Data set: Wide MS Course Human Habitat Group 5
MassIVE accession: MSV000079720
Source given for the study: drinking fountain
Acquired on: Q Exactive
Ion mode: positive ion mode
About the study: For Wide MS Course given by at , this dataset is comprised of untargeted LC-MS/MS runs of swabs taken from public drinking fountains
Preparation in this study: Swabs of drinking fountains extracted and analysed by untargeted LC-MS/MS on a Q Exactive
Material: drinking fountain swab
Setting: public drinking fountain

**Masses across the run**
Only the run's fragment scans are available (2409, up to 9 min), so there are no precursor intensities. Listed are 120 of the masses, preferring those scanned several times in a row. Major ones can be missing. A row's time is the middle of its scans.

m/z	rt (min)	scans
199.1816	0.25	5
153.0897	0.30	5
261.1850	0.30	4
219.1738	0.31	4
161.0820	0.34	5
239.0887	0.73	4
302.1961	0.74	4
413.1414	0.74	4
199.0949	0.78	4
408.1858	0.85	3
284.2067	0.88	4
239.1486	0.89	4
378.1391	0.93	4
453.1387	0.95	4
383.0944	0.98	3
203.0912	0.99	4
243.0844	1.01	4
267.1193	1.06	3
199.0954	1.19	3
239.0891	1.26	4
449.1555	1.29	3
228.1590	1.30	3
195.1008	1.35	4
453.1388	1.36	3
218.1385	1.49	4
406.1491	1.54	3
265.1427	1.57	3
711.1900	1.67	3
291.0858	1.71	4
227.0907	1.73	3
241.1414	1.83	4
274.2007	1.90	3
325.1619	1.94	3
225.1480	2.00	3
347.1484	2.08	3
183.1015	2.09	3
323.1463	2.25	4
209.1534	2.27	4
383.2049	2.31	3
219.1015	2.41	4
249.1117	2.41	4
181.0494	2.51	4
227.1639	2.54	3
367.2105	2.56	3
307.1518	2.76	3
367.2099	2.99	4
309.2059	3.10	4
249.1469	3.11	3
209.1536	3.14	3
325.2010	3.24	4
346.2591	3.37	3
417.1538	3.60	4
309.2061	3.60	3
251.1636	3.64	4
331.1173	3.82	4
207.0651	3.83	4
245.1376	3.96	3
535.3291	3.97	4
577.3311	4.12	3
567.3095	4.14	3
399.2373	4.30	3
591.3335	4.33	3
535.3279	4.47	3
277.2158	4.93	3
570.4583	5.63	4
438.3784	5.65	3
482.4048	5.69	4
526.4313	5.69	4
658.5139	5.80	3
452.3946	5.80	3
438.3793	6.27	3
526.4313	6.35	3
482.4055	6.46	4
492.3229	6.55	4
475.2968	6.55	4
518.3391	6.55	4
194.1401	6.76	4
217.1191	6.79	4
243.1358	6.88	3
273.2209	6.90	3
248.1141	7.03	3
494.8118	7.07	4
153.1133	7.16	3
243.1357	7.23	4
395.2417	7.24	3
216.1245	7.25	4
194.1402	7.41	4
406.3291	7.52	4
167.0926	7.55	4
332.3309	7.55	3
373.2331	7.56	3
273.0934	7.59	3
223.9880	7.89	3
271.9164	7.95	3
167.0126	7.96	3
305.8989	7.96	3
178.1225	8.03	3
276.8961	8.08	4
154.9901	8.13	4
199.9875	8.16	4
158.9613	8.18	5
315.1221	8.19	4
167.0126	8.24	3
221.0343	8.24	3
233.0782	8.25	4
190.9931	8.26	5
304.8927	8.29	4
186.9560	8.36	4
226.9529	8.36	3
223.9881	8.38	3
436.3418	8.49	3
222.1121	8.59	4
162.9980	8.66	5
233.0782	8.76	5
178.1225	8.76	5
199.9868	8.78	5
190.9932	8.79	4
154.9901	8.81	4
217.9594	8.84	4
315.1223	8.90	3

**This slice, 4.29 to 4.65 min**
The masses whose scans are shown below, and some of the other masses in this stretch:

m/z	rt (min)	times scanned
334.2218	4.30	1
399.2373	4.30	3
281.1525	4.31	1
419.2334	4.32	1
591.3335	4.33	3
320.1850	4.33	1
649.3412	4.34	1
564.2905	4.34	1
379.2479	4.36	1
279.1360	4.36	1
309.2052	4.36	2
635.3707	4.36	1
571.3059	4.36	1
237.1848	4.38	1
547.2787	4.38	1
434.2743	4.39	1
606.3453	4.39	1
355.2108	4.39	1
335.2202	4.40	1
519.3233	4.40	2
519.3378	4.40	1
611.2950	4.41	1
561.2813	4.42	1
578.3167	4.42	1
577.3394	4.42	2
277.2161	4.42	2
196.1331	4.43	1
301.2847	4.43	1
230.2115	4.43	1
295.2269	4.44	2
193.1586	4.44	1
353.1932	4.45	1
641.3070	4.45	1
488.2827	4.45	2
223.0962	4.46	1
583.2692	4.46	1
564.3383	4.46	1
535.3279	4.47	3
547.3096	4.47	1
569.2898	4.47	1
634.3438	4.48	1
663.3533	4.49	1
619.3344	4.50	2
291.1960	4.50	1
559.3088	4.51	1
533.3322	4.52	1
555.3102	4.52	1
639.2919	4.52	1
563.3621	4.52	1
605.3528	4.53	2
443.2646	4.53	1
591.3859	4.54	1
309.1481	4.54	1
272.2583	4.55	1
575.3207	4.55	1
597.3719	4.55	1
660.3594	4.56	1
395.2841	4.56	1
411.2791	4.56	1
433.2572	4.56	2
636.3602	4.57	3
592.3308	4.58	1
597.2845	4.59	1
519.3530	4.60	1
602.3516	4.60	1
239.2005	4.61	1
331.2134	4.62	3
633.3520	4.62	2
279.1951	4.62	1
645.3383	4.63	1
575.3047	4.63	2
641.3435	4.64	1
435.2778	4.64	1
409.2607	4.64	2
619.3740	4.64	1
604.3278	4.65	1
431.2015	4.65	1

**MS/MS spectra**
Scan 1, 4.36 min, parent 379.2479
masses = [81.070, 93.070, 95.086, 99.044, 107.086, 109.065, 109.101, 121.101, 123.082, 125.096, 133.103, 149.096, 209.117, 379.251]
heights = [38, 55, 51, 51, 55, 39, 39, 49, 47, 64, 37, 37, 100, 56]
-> C22H35O5+; most likely C22H34O5 as [M+H]+. No structure assigned.
Assigned peaks:
81.070 C6H9+
93.070 C7H9+
95.086 C7H11+
99.044 C5H7O2+
107.086 C8H11+
109.065 C7H9O+
109.101 C8H13+
209.117 C12H17O3+
379.251 precursor

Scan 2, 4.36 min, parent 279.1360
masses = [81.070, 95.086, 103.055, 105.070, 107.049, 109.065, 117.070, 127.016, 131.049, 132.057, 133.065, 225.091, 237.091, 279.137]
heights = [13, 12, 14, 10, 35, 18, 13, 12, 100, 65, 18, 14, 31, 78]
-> Best ion formula, uncertain: C19H19O2+.
Assigned peaks:
81.070 C6H9+
95.086 C7H11+
103.055 C8H7+
105.070 C8H9+
107.049 C7H7O+
109.065 C7H9O+
117.070 C9H9+
131.049 C9H7O+
132.057 C9H8O+•
133.065 C9H9O+
225.091 C15H13O2+
237.091 C16H13O2+
279.137 precursor

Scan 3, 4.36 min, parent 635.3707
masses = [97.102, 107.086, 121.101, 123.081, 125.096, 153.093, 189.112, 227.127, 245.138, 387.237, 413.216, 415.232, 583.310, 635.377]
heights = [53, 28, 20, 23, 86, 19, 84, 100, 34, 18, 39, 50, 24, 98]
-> Small ions: 107.086 C8H11+, 97.102 C7H13+. Candidate ion formulas, none certain: C35H56O8P+, score 0.43. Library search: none.

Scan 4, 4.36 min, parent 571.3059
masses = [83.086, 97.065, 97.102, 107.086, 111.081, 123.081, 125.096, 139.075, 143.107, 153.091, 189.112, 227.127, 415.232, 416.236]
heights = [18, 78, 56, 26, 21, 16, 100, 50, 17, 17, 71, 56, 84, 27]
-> Small ions: 143.107 C8H15O2+, 111.081 C7H11O+, 107.086 C8H11+, 97.102 C7H13+, 97.065 C6H9O+, 83.086 C6H11+. Candidate ion formulas, none certain: C24H47N2O13+, score 0.19. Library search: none.

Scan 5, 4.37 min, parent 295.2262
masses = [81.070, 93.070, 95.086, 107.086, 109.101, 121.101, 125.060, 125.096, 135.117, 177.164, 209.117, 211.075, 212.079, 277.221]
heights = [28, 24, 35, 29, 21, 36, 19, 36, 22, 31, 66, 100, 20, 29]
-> C18H31O3+; most likely C18H30O3 as [M+H]+. No structure assigned.
Assigned peaks:
81.070 C6H9+
93.070 C7H9+
95.086 C7H11+
107.086 C8H11+
109.101 C8H13+
125.060 C7H9O2+
135.117 C10H15+
177.164 C13H21+
209.117 C12H17O3+

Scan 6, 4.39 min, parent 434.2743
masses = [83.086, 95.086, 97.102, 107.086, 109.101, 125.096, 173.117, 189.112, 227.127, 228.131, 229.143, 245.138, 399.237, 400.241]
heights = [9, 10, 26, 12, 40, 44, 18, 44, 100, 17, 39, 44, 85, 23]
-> C21H40NO8+; most likely C21H36O8 as [M+NH4]+. No structure assigned.
Assigned peaks:
83.086 C6H11+
95.086 C7H11+
97.102 C7H13+
107.086 C8H11+
109.101 C8H13+
173.117 C9H17O3+
189.112 C9H17O4+
227.127 C12H19O4+
229.143 C12H21O4+
245.138 C12H21O5+
399.237 C21H35O7+

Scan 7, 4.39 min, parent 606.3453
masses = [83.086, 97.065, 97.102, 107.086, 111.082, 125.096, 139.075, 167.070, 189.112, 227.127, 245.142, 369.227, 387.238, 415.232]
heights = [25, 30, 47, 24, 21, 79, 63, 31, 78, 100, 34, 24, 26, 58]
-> Best ion formula, uncertain: C29H52NO12+.
Assigned peaks:
83.086 C6H11+
97.065 C6H9O+
97.102 C7H13+
107.086 C8H11+
139.075 C8H11O2+
167.070 C9H11O3+
189.112 C9H17O4+
227.127 C12H19O4+
245.142 C15H19NO2+•
369.227 C20H33O6+
387.238 C20H35O7+
415.232 C21H35O8+

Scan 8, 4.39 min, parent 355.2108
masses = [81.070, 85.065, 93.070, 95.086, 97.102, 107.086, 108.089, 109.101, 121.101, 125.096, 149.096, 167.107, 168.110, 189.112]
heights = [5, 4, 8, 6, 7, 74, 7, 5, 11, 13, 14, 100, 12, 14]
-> C19H31O6+; most likely C19H30O6 as [M+H]+. No structure assigned.
Assigned peaks:
81.070 C6H9+
93.070 C7H9+
95.086 C7H11+
97.102 C7H13+
107.086 C8H11+
109.101 C8H13+
167.107 C10H15O2+
189.112 C9H17O4+

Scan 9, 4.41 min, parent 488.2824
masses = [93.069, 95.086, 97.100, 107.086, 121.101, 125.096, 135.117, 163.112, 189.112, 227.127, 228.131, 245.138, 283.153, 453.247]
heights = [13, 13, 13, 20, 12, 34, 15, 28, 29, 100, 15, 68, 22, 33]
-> Precursor loses H2O + NH3 to 453.247. Small ions: 135.117 C10H15+, 107.086 C8H11+, 95.086 C7H11+. No confident formula. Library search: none.

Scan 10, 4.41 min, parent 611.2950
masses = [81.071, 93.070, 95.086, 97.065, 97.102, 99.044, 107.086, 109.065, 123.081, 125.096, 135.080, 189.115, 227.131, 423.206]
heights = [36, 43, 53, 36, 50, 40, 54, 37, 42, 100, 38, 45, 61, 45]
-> Small ions: 109.065 C7H9O+, 107.086 C8H11+, 99.044 C5H7O2+, 97.102 C7H13+, 97.065 C6H9O+, 95.086 C7H11+, 93.070 C7H9+. No confident formula. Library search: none.

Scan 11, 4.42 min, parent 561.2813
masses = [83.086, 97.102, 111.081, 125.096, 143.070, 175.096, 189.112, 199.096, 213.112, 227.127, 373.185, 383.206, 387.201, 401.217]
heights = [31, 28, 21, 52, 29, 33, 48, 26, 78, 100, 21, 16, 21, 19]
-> Candidate ion formulas, none certain: C27H46O10P+, score 0.65. Under C27H46O10P+: assigned ions: 383.206 C20H31O7+, 227.127 C12H19O4+, 213.112 C11H17O4+, 199.096 C10H15O4+, 189.112 C9H17O4+, 175.096 C8H15O4+, 143.070 C7H11O3+, 111.081 C7H11O+, 97.102 C7H13+, 83.086 C6H11+. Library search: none.

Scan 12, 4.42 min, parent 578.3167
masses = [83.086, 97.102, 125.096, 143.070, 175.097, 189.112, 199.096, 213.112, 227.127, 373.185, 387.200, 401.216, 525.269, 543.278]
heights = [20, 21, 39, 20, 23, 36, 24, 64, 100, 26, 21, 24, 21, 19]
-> Best ion formula, uncertain: C27H48NO12+.
Assigned peaks:
83.086 C6H11+
97.102 C7H13+
143.070 C7H11O3+
175.097 C8H15O4+
189.112 C9H17O4+
199.096 C10H15O4+
213.112 C11H17O4+
227.127 C12H19O4+
373.185 C18H29O8+
387.200 C19H31O8+
401.216 C20H33O8+
525.269 C27H41O10+
543.278 C27H43O11+

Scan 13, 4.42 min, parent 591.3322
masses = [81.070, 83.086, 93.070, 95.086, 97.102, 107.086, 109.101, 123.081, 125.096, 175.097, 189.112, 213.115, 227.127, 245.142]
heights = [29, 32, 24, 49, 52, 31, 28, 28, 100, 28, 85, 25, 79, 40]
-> Small ions: 109.101 C8H13+, 107.086 C8H11+, 97.102 C7H13+, 95.086 C7H11+, 93.070 C7H9+, 83.086 C6H11+, 81.070 C6H9+. Candidate ion formulas, none certain: C24H51N2O14+, score 0.17. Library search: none.

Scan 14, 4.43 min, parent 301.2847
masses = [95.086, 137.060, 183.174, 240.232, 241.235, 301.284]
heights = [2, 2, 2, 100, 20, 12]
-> [M+H]+ of C17H36N2O2; probably lauramidopropyl dimethylamine oxide, CCCCCCCCCCCC(=O)NCCC[N+](C)(C)[O-] or a near isomer. Likely class: Fatty Acyls.
Assigned peaks:
240.232 C15H30NO+
301.284 precursor

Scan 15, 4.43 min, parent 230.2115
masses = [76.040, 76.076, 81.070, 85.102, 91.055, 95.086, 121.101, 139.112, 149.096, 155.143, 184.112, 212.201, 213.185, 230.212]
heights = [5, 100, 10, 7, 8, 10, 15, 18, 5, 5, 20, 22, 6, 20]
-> C13H28NO2+; most likely C13H27NO2 as [M+H]+. No structure assigned.
Assigned peaks:
76.040 C2H6NO2+
76.076 C3H10NO+
81.070 C6H9+
85.102 C6H13+
91.055 C7H7+
95.086 C7H11+
155.143 C10H19O+
212.201 C13H26NO+
213.185 C13H25O2+
230.212 precursor
Chance of each structure for C13H27NO2 [M+H]+:
N-(2-hydroxypropyl)decanamide, CCCCCCCCCC(=O)NCC(C)O, p=38%
none of these, p=62%

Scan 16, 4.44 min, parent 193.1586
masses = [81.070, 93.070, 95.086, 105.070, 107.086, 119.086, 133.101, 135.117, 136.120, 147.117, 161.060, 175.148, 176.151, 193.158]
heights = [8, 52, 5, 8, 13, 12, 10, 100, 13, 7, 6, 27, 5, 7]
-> C13H21O+; most likely C13H20O as [M+H]+. No structure assigned.
Assigned peaks:
81.070 C6H9+
93.070 C7H9+
95.086 C7H11+
105.070 C8H9+
107.086 C8H11+
119.086 C9H11+
133.101 C10H13+
135.117 C10H15+
147.117 C11H15+
175.148 C13H19+
193.158 precursor
Chance of each structure for C13H20O [M+H]+:
Ionone, CC(=O)C=CC1C(C)=CCCC1(C)C, p=5%
1-(3-methyl-6-prop-1-en-2-ylcyclohex-2-en-1-yl)propan-2-one, C=C(C)C1CCC(C)=CC1CC(C)=O, p=5%
pseudoionone, CC(=O)C=CC=C(C)CCC=C(C)C, p=4%
none of these, p=86%

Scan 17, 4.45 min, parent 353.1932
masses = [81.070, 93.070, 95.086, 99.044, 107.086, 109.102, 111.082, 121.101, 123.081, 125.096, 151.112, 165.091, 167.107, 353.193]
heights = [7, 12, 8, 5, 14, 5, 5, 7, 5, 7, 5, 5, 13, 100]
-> Small ions: 151.112 C10H15O+, 109.102 C8H13+, 107.086 C8H11+, 99.044 C5H7O2+, 95.086 C7H11+, 93.070 C7H9+, 81.070 C6H9+. Candidate ion formulas, none certain: C17H30NaO6+, score 0.10. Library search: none.

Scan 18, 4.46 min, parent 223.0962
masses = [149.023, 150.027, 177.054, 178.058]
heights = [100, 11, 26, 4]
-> [M+H]+ of C12H14O4, probably Diethyl phthalate, CCOC(=O)c1ccccc1C(=O)OCC.
Assigned peaks:
149.023 C8H5O3+
177.054 C10H9O3+
Chance of each structure for C12H14O4 [M+H]+:
Diethyl phthalate, CCOC(=O)c1ccccc1C(=O)OCC, p=85%
none of these, p=15%

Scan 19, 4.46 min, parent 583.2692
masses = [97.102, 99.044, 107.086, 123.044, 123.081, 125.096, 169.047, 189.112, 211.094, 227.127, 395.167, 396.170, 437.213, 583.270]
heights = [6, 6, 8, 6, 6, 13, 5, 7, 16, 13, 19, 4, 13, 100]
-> Best ion formula, uncertain: C27H44NaO12+. Another ion of the same compound would help confirm this.
Assigned peaks:
97.102 C7H13+
99.044 C5H7O2+
107.086 C8H11+
123.044 C7H7O2+
169.047 C6H10NaO4+
189.112 C9H17O4+
211.094 C9H16NaO4+
227.127 C12H19O4+
395.167 C18H28NaO8+
437.213 C21H34NaO8+
583.270 precursor

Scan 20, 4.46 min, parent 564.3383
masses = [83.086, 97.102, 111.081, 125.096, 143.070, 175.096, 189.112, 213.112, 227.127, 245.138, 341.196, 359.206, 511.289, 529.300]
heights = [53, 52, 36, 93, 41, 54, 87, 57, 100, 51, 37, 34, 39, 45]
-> Best ion formula, uncertain: C27H50NO11+.
Assigned peaks:
83.086 C6H11+
97.102 C7H13+
111.081 C7H11O+
143.070 C7H11O3+
175.096 C8H15O4+
189.112 C9H17O4+
213.112 C11H17O4+
227.127 C12H19O4+
245.138 C12H21O5+
341.196 C18H29O6+
359.206 C18H31O7+
511.289 C27H43O9+
529.300 C27H45O10+

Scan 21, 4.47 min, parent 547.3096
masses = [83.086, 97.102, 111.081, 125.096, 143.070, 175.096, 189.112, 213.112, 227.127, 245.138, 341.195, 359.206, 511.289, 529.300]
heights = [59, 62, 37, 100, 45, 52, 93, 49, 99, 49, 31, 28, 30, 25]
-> Best ion formula, uncertain: C27H47O11+.
Assigned peaks:
83.086 C6H11+
97.102 C7H13+
111.081 C7H11O+
143.070 C7H11O3+
175.096 C8H15O4+
189.112 C9H17O4+
213.112 C11H17O4+
227.127 C12H19O4+
245.138 C12H21O5+
341.195 C18H29O6+
359.206 C18H31O7+
511.289 C27H43O9+
529.300 C27H45O10+

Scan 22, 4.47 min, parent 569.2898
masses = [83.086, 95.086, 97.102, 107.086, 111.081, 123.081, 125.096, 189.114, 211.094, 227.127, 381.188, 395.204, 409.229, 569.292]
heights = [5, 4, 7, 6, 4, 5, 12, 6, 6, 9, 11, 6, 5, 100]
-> Best ion formula, uncertain: C27H46NaO11+. Another ion of the same compound would help confirm this.
Assigned peaks:
83.086 C6H11+
95.086 C7H11+
97.102 C7H13+
107.086 C8H11+
111.081 C7H11O+
211.094 C9H16NaO4+
227.127 C12H19O4+
381.188 C18H30NaO7+
395.204 C19H32NaO7+
569.292 precursor

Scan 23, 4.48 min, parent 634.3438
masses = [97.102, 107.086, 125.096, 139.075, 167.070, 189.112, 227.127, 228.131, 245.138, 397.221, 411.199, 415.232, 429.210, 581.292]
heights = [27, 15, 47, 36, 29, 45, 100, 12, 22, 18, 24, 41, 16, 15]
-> Best ion formula, uncertain: C30H52NO13+.
Assigned peaks:
97.102 C7H13+
107.086 C8H11+
139.075 C8H11O2+
167.070 C9H11O3+
189.112 C9H17O4+
227.127 C12H19O4+
245.138 C12H21O5+
397.221 C21H33O7+
415.232 C21H35O8+

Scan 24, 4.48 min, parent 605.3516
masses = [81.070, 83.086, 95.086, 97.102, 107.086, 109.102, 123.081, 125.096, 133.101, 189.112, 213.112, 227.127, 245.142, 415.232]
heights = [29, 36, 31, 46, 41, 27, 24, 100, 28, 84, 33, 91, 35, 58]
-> C30H53O12+; most likely C30H52O12 as [M+H]+. No structure assigned.
Assigned peaks:
81.070 C6H9+
83.086 C6H11+
95.086 C7H11+
97.102 C7H13+
107.086 C8H11+
109.102 C8H13+
133.101 C10H13+
189.112 C9H17O4+
213.112 C11H17O4+
227.127 C12H19O4+
415.232 C21H35O8+

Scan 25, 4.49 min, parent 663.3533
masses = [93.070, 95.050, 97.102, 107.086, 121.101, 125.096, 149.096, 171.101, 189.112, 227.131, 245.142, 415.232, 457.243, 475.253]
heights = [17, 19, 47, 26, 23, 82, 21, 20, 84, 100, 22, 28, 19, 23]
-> Small ions: 107.086 C8H11+, 97.102 C7H13+, 95.050 C6H7O+, 93.070 C7H9+. No confident formula. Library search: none.

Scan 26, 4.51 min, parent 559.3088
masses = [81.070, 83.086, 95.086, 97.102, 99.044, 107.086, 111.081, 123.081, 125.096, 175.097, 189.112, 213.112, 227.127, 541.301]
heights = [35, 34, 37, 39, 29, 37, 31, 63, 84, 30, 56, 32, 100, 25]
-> Precursor loses H2O to 541.301. Candidate ion formulas, none certain: C28H47O11+, score 0.61; C32H47O6S+, score 0.20. If right, neutral C28H46O11, [M+H]+. Under C28H47O11+: peaks explained: 541.301 C28H45O10+, 227.127 C12H19O4+, 213.112 C11H17O4+, 189.112 C9H17O4+, 175.097 C8H15O4+, 111.081 C7H11O+, 107.086 C8H11+, 99.044 C5H7O2+, 97.102 C7H13+, 95.086 C7H11+, 83.086 C6H11+, 81.070 C6H9+. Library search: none.

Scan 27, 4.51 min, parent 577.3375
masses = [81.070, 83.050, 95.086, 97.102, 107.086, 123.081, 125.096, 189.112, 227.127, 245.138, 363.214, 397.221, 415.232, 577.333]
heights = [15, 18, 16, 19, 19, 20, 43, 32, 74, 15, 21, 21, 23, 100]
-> Candidate ion formulas, none certain: C32H49O9+, score 0.76. Under C32H49O9+: fragments: 415.232 C21H35O8+, 397.221 C21H33O7+, 245.138 C12H21O5+, 227.127 C12H19O4+, 189.112 C9H17O4+, 107.086 C8H11+, 97.102 C7H13+, 95.086 C7H11+, 83.050 C5H7O+, 81.070 C6H9+. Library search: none.

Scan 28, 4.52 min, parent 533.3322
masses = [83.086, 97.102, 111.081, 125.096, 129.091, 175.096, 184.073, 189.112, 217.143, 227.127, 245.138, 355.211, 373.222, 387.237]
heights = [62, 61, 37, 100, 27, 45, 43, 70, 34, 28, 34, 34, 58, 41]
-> Level 4: C27H48O10 | [M+H]+.
Assigned peaks:
83.086 C6H11+
97.102 C7H13+
111.081 C7H11O+
129.091 C7H13O2+
175.096 C8H15O4+
189.112 C9H17O4+
217.143 C11H21O4+
227.127 C12H19O4+
245.138 C12H21O5+
355.211 C19H31O6+
373.222 C19H33O7+
387.237 C20H35O7+

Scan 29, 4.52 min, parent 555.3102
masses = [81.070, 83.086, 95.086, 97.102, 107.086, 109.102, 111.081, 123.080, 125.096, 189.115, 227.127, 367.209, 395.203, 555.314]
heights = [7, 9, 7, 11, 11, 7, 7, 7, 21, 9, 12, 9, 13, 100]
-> Small ions: 111.081 C7H11O+, 109.102 C8H13+, 107.086 C8H11+, 97.102 C7H13+, 95.086 C7H11+, 83.086 C6H11+, 81.070 C6H9+. No confident formula. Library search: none.

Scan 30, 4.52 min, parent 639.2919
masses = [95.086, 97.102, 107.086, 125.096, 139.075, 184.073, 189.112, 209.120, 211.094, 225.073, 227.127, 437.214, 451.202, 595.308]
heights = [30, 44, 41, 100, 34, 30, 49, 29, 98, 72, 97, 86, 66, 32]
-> Small ions: 107.086 C8H11+, 97.102 C7H13+, 95.086 C7H11+. No confident formula. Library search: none.

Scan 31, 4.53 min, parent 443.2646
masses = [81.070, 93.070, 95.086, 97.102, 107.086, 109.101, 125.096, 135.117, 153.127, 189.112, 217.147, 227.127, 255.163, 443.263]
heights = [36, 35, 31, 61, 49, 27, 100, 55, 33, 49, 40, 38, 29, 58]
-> Composition C23H39O8+; not identified further.
Assigned peaks:
81.070 C6H9+
93.070 C7H9+
95.086 C7H11+
97.102 C7H13+
107.086 C8H11+
109.101 C8H13+
135.117 C10H15+
153.127 C10H17O+
189.112 C9H17O4+
227.127 C12H19O4+
443.263 precursor

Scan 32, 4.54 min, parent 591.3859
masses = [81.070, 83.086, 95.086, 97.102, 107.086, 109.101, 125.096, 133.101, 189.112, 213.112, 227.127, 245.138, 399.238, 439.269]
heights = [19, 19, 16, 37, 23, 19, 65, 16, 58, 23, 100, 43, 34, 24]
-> Best ion formula, uncertain: C32H56NaO8+. This spectrum alone may not be enough to confirm it.
Assigned peaks:
81.070 C6H9+
83.086 C6H11+
95.086 C7H11+
97.102 C7H13+
107.086 C8H11+
109.101 C8H13+
133.101 C10H13+
189.112 C9H17O4+
213.112 C11H17O4+
227.127 C12H19O4+
245.138 C12H21O5+
399.238 C21H35O7+

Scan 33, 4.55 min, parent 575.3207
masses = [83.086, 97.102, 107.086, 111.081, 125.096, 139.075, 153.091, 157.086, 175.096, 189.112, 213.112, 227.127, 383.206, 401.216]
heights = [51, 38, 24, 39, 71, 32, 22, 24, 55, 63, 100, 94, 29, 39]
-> Ion C32H47O9+; neutral C32H46O9, RDBE 10; structure open.
Assigned peaks:
83.086 C6H11+
97.102 C7H13+
107.086 C8H11+
111.081 C7H11O+
139.075 C8H11O2+
157.086 C8H13O3+
175.096 C8H15O4+
189.112 C9H17O4+
213.112 C11H17O4+
227.127 C12H19O4+
383.206 C20H31O7+
401.216 C20H33O8+

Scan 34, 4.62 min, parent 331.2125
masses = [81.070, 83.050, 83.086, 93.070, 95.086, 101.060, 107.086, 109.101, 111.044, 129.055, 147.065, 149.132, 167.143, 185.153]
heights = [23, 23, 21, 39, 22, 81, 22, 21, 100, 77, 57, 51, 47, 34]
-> C17H31O6+; most likely C17H30O6 as [M+H]+. No structure assigned.
Assigned peaks:
81.070 C6H9+
83.050 C5H7O+
83.086 C6H11+
93.070 C7H9+
95.086 C7H11+
101.060 C5H9O2+
107.086 C8H11+
109.101 C8H13+
111.044 C6H7O2+
129.055 C6H9O3+
147.065 C6H11O4+
149.132 C11H17+
167.143 C11H19O+
185.153 C11H21O2+
Chance of each structure for C17H30O6 [M+H]+:
O=C(O)CCCCCCCCCCOC(=O)CCCCC(=O)O (in silico), p=8%
CCCCCCCCC(CC(=O)O)OC(=O)CCCCC(=O)O (in silico), p=3%
none of these, p=89%

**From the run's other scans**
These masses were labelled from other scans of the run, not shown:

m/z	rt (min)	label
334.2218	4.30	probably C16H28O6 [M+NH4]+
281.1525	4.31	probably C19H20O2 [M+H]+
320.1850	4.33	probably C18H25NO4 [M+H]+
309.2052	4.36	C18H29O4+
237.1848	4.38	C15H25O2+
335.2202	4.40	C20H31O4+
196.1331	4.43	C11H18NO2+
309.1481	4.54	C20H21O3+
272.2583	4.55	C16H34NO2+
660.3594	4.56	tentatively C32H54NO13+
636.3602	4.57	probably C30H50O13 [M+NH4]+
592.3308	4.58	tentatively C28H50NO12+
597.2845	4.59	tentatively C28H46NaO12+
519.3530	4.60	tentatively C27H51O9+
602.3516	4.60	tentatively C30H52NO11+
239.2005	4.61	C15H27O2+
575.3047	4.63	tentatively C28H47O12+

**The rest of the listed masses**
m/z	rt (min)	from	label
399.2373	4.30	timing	probably [M+H-H2O]+ of the molecule that gives 434.2743 (C21H36O8)
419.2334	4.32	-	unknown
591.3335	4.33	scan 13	unknown
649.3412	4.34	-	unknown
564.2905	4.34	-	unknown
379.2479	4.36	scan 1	probably C22H34O5 [M+H]+
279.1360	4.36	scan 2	tentatively C19H19O2+
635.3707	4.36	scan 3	unknown
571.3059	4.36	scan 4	unknown
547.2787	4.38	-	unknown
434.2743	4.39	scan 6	probably C21H36O8 [M+NH4]+
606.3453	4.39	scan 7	tentatively C29H52NO12+
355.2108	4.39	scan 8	probably C19H30O6 [M+H]+
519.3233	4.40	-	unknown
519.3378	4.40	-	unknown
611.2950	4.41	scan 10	unknown
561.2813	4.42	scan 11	unknown
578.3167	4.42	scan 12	tentatively C27H48NO12+
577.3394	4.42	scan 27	unknown
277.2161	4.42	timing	probably [M+H-H2O]+ of the molecule that gives 295.2269 (C18H30O3)
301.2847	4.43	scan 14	likely lauramidopropyl dimethylamine oxide or an isomer, C17H36N2O2 [M+H]+, usually a lab contaminant
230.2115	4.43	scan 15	probably C13H27NO2 [M+H]+
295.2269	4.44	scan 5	probably C18H30O3 [M+H]+
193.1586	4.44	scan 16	probably C13H20O [M+H]+
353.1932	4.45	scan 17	unknown
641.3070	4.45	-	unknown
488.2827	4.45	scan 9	unknown
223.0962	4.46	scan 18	likely Diethyl phthalate, C12H14O4 [M+H]+, usually a lab contaminant
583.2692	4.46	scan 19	tentatively C27H44NaO12+
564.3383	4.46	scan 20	tentatively C27H50NO11+
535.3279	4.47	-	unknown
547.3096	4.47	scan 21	tentatively C27H47O11+
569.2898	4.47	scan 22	tentatively C27H46NaO11+
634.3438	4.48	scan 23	tentatively C30H52NO13+
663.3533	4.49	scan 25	unknown
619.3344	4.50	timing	probably [M+H]+ of the molecule that gives 636.3602 (C30H50O13)
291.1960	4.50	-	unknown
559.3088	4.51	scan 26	unknown
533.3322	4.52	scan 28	probably C27H48O10 [M+H]+
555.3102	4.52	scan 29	unknown
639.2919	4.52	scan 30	unknown
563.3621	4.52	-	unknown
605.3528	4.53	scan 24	probably C30H52O12 [M+H]+
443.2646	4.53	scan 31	C23H39O8+
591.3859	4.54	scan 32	tentatively C32H56NaO8+
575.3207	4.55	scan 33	C32H47O9+
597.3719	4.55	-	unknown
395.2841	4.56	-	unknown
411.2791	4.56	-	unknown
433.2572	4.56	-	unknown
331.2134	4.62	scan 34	probably C17H30O6 [M+H]+
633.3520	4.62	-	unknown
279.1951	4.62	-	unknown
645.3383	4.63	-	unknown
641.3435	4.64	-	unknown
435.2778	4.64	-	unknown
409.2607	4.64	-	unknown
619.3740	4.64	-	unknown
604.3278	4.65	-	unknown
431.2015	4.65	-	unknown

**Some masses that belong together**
- At 4.39 min, 2 masses probably come from one molecule, C21H36O8: 434.2743 [M+NH4]+ and 399.2373 [M+H-H2O]+.
- At 4.44 min, 2 masses probably come from one molecule, C18H30O3: 295.2269 [M+H]+ and 277.2161 [M+H-H2O]+.
- At 4.57 min, 2 masses probably come from one molecule, C30H50O13: 636.3602 [M+NH4]+ and 619.3344 [M+H]+.